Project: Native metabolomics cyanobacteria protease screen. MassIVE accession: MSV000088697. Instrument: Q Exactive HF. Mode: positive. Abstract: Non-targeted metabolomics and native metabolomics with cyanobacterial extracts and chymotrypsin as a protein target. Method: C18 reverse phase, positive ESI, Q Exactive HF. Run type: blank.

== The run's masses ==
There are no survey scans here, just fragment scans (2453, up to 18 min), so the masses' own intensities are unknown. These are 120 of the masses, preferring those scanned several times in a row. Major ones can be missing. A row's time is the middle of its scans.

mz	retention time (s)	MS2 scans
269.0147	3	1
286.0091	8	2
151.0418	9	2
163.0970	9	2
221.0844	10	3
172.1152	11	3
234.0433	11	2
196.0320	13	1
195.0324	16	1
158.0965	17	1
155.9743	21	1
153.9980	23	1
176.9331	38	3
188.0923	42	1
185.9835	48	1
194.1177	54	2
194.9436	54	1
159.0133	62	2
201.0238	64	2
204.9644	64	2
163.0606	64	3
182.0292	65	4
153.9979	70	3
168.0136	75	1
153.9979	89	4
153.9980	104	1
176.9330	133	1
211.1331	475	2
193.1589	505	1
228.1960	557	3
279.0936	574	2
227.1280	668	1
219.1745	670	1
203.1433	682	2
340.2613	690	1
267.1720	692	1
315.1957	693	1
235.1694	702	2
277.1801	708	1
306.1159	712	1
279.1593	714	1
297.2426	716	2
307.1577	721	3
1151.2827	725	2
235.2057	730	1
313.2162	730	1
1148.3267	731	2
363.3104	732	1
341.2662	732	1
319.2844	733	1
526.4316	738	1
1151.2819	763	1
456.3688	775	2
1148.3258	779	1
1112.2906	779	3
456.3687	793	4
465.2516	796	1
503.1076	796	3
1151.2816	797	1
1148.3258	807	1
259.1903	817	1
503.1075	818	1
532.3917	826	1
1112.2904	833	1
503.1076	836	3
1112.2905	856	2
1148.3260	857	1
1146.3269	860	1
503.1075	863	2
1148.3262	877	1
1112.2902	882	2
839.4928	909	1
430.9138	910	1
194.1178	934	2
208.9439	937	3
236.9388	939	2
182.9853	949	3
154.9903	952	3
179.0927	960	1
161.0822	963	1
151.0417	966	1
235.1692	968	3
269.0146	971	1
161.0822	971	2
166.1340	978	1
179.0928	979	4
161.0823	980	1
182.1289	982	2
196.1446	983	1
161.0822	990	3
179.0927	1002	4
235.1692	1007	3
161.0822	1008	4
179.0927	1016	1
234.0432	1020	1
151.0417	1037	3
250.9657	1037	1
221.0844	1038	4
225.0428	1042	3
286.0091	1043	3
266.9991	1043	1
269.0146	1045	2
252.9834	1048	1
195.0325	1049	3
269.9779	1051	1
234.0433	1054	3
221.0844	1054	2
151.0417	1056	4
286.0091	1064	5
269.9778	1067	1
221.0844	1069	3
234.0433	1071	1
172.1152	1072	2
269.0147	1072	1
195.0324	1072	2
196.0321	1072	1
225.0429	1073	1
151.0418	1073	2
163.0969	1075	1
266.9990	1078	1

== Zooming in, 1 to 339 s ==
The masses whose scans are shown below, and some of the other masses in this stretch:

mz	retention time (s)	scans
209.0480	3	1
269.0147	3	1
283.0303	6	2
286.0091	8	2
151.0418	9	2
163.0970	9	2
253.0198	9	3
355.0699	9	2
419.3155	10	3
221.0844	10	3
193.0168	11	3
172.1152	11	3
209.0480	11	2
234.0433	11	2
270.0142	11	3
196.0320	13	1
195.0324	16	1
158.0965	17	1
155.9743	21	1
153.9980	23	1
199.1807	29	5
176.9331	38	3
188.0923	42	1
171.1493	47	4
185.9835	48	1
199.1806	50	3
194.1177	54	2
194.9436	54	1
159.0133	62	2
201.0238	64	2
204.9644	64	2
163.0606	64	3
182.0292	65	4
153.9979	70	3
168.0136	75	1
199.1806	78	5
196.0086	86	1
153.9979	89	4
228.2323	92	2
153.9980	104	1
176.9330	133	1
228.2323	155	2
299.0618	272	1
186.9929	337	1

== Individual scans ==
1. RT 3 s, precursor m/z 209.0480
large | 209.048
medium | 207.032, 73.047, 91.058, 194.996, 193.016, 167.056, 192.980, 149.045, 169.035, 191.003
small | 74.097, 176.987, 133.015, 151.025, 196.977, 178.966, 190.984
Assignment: Reads as siloxane background ion.

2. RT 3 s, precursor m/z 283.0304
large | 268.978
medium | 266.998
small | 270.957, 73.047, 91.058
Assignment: Reads as inorganic or metal-containing ion.

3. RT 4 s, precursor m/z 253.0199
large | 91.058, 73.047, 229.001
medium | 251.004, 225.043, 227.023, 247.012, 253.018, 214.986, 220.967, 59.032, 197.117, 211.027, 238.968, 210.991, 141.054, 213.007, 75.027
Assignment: Reads as iron adduct ion (FeC7H17O4S+).

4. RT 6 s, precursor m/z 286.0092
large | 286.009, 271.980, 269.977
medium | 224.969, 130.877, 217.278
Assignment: Reads as inorganic or metal-containing ion. This scan alone may not settle the call.

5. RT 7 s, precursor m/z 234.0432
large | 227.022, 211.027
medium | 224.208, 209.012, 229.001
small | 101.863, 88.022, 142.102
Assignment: Reads as calcium adduct ion (CaC10H12NO3+).

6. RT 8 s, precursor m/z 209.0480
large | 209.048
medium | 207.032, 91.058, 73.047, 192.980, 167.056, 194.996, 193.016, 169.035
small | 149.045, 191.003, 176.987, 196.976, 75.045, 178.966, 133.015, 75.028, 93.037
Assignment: Reads as siloxane background ion.

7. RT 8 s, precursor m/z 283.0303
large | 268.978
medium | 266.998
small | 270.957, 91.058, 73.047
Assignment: Reads as inorganic or metal-containing ion.

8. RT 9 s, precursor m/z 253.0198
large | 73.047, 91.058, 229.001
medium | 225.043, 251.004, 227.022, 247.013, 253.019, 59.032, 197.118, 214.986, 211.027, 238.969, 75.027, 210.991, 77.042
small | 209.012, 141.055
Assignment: Reads as iron adduct ion (FeC7H17O4S+).

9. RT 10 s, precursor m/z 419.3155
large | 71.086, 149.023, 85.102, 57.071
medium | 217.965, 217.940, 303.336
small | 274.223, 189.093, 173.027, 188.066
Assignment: By mass alone: 85.102 C6H13+, 71.086 C5H11+. No formula scored well. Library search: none.

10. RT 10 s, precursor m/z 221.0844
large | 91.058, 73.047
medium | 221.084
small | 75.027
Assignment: Reads as metal adduct ion.

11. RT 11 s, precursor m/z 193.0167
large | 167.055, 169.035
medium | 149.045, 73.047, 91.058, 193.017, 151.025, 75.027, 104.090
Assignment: Reads as siloxane background ion.

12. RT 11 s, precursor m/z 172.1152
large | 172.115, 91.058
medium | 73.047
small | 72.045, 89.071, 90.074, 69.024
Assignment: No formula scored well. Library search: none.

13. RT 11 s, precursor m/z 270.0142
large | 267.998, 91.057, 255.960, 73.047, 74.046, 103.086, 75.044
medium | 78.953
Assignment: Reads as magnesium adduct ion (MgC14H7O3Na+). This scan alone may not settle the call.

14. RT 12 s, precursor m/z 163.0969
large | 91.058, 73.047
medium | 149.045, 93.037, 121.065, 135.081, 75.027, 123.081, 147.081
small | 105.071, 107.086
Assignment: No formula scored well. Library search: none.

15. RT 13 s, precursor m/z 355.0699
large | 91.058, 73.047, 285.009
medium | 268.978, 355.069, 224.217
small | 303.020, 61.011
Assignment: Reads as siloxane background ion.

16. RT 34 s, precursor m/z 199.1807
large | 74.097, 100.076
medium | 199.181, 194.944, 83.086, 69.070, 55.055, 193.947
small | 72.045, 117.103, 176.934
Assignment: Likely formula C11H22N2O ([M+H]+, ion C11H23N2O+). Class: Organic carbonic acids and derivatives.
Candidates for C11H22N2O [M+H]+, with the chance of each:
  3-cyclohexyl-1,1-diethylurea, CCN(CC)C(=O)NC1CCCCC1 0.20
  not listed 0.80
Peak formulas, by exact mass:
  55.055 C4H7+ (loss of C7H16N2O)
  69.070 C5H9+ (loss of C6H14N2O)
  72.045 C3H6NO+ (loss of C8H17N)
  74.097 C4H12N+ (loss of C7H11NO)
  83.086 C6H11+ (loss of C5H12N2O)
  100.076 C5H10NO+ (loss of C6H13N)
  199.181 precursor

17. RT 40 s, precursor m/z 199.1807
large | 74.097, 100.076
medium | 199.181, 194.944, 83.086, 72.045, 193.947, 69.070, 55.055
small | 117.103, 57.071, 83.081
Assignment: Likely formula C11H22N2O ([M+H]+, ion C11H23N2O+). Class: Organic carbonic acids and derivatives.
Candidates for C11H22N2O [M+H]+, with the chance of each:
  3-cyclohexyl-1,1-diethylurea, CCN(CC)C(=O)NC1CCCCC1 0.20
  not listed 0.80
Peak formulas, by exact mass:
  55.055 C4H7+ (loss of C7H16N2O)
  69.070 C5H9+ (loss of C6H14N2O)
  72.045 C3H6NO+ (loss of C8H17N)
  74.097 C4H12N+ (loss of C7H11NO)
  83.086 C6H11+ (loss of C5H12N2O)
  100.076 C5H10NO+ (loss of C6H13N)
  117.103 C5H13N2O+ (loss of C6H10)
  199.181 precursor

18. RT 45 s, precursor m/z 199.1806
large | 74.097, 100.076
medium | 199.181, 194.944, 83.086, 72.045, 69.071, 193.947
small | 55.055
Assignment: Likely formula C11H22N2O ([M+H]+, ion C11H23N2O+).
Candidates for C11H22N2O [M+H]+, with the chance of each:
  3-cyclohexyl-1,1-diethylurea, CCN(CC)C(=O)NC1CCCCC1 0.20
  not listed 0.80
Peak formulas, by exact mass:
  55.055 C4H7+ (loss of C7H16N2O)
  69.071 C5H9+ (loss of C6H14N2O)
  72.045 C3H6NO+ (loss of C8H17N)
  74.097 C4H12N+ (loss of C7H11NO)
  83.086 C6H11+ (loss of C5H12N2O)
  100.076 C5H10NO+ (loss of C6H13N)
  199.181 precursor

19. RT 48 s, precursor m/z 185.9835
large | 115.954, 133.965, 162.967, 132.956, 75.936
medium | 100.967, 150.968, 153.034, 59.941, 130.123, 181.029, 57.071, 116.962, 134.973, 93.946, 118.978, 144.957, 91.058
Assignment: Reads as inorganic or metal-containing ion.

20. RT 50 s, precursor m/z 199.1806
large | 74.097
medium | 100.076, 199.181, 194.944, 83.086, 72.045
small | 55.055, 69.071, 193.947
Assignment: Likely formula C11H22N2O ([M+H]+, ion C11H23N2O+). Class: Organic carbonic acids and derivatives.
Candidates for C11H22N2O [M+H]+, with the chance of each:
  3-cyclohexyl-1,1-diethylurea, CCN(CC)C(=O)NC1CCCCC1 0.20
  not listed 0.80
Peak formulas, by exact mass:
  55.055 C4H7+ (loss of C7H16N2O)
  72.045 C3H6NO+ (loss of C8H17N)
  74.097 C4H12N+ (loss of C7H11NO)
  83.086 C6H11+ (loss of C5H12N2O)
  100.076 C5H10NO+ (loss of C6H13N)
  199.181 precursor

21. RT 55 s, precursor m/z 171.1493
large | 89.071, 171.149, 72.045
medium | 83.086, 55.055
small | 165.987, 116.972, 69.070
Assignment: Likely formula C9H18N2O ([M+H]+, ion C9H19N2O+).
Candidates for C9H18N2O [M+H]+, with the chance of each:
  3-Cyclohexyl-1,1-dimethylurea, CN(C)C(=O)NC1CCCCC1 0.28
  not listed 0.72
Peak formulas, by exact mass:
  55.055 C4H7+ (loss of C5H12N2O)
  72.045 C3H6NO+ (loss of C6H13N)
  83.086 C6H11+ (loss of C3H8N2O)
  89.071 C3H9N2O+ (loss of C6H10)
  171.149 precursor

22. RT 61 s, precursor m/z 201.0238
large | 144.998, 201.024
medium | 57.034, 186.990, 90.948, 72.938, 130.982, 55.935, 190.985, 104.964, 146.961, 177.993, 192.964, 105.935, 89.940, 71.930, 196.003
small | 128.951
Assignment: Reads as inorganic or metal-containing ion.

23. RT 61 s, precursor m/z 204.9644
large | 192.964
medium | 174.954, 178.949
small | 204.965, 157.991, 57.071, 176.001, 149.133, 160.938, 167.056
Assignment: Reads as inorganic or metal-containing ion.

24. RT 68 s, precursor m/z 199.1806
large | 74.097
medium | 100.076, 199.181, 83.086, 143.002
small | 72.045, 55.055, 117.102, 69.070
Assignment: Likely formula C11H22N2O ([M+H]+, ion C11H23N2O+).
Candidates for C11H22N2O [M+H]+, with the chance of each:
  3-cyclohexyl-1,1-diethylurea, CCN(CC)C(=O)NC1CCCCC1 0.20
  not listed 0.80
Peak formulas, by exact mass:
  72.045 C3H6NO+ (loss of C8H17N)
  74.097 C4H12N+ (loss of C7H11NO)
  83.086 C6H11+ (loss of C5H12N2O)
  100.076 C5H10NO+ (loss of C6H13N)
  199.181 precursor

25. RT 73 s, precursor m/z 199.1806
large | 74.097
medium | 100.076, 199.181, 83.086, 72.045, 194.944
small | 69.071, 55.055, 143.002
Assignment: Likely formula C11H22N2O ([M+H]+, ion C11H23N2O+).
Candidates for C11H22N2O [M+H]+, with the chance of each:
  3-cyclohexyl-1,1-diethylurea, CCN(CC)C(=O)NC1CCCCC1 0.20
  not listed 0.80
Peak formulas, by exact mass:
  55.055 C4H7+ (loss of C7H16N2O)
  69.071 C5H9+ (loss of C6H14N2O)
  72.045 C3H6NO+ (loss of C8H17N)
  74.097 C4H12N+ (loss of C7H11NO)
  83.086 C6H11+ (loss of C5H12N2O)
  100.076 C5H10NO+ (loss of C6H13N)
  199.181 precursor

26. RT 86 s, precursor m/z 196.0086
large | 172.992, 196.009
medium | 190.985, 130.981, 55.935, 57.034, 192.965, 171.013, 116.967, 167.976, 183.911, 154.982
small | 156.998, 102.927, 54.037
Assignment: Reads as inorganic or metal-containing ion.

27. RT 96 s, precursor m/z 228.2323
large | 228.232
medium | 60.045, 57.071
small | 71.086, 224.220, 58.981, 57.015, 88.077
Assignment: Likely formula C14H29NO ([M+H]+, ion C14H30NO+).
Candidates for C14H29NO [M+H]+, with the chance of each:
  N-dodecylacetamide, CCCCCCCCCCCCNC(C)=O 0.50
  CC(=O)NCCCCCCCCCC(C)C (in silico) 0.03
  not listed 0.47
Peak formulas, by exact mass:
  57.071 C4H9+ (loss of C10H21NO)
  60.045 C2H6NO+ (loss of C12H24)
  71.086 C5H11+ (loss of C9H19NO)
  88.077 C4H10NO+ (loss of C10H20)
  228.232 precursor

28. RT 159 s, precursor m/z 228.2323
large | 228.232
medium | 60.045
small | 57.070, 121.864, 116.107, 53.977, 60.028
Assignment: Likely formula C14H29NO ([M+H]+, ion C14H30NO+).
Candidates for C14H29NO [M+H]+, with the chance of each:
  Tetradecanamide, CCCCCCCCCCCCCC(N)=O 0.46
  N-dodecylacetamide, CCCCCCCCCCCCNC(C)=O 0.04
  not listed 0.50
Peak formulas, by exact mass:
  57.070 C4H9+ (loss of C10H21NO)
  60.045 C2H6NO+ (loss of C12H24)
  116.107 C6H14NO+ (loss of C8H16)
  228.232 precursor

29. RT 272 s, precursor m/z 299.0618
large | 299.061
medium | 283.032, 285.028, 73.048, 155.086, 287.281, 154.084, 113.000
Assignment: Ion formula probably C12H16N2O3PS+.

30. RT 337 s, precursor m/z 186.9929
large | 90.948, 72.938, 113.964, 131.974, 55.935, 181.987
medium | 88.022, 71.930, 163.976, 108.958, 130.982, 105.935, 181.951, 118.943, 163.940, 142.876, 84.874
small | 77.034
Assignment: Reads as inorganic or metal-containing ion.

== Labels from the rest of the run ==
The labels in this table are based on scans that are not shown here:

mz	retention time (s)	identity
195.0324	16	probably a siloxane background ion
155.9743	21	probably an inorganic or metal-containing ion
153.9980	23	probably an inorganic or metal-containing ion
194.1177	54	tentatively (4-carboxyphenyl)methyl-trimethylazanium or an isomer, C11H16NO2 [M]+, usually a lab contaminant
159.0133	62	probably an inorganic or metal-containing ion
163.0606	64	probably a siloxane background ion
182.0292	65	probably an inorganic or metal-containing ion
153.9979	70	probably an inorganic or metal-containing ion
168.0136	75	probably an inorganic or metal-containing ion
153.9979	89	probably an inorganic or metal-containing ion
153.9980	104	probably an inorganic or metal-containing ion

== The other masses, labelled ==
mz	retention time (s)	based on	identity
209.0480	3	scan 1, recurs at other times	probably a siloxane background ion (perhaps background, or a peak's tail)
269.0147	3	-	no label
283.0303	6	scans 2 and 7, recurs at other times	probably an inorganic or metal-containing ion (perhaps background, or a peak's tail)
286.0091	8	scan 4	probably an inorganic or metal-containing ion
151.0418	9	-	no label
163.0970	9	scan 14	no label
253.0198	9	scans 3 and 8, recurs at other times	probably an iron adduct ion (perhaps background, or a peak's tail)
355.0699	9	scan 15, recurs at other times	probably a siloxane background ion (perhaps background, or a peak's tail)
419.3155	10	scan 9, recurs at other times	no label (perhaps background, or a peak's tail)
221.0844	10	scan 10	probably a metal adduct ion
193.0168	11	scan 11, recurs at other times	probably a siloxane background ion (perhaps background, or a peak's tail)
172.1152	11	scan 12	no label
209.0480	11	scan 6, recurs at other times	probably a siloxane background ion (perhaps background, or a peak's tail)
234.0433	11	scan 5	probably a calcium adduct ion
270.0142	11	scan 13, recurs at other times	probably a magnesium adduct ion (perhaps background, or a peak's tail)
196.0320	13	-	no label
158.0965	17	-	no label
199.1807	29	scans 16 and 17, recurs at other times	probably C11H22N2O [M+H]+ (perhaps background, or a peak's tail)
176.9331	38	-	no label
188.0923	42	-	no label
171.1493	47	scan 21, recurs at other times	probably C9H18N2O [M+H]+ (perhaps background, or a peak's tail)
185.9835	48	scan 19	probably an inorganic or metal-containing ion
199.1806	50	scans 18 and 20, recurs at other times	probably C11H22N2O [M+H]+ (perhaps background, or a peak's tail)
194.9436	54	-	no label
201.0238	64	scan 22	probably an inorganic or metal-containing ion
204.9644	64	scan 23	probably an inorganic or metal-containing ion
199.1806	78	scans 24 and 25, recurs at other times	probably C11H22N2O [M+H]+ (perhaps background, or a peak's tail)
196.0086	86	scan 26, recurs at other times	probably an inorganic or metal-containing ion (perhaps background, or a peak's tail)
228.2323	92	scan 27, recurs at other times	probably C14H29NO [M+H]+ (perhaps background, or a peak's tail)
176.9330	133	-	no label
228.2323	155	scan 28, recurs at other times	probably C14H29NO [M+H]+ (perhaps background, or a peak's tail)
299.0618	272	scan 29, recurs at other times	tentatively C12H16N2O3PS+ (perhaps background, or a peak's tail)
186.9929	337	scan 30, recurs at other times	probably an inorganic or metal-containing ion (perhaps background, or a peak's tail)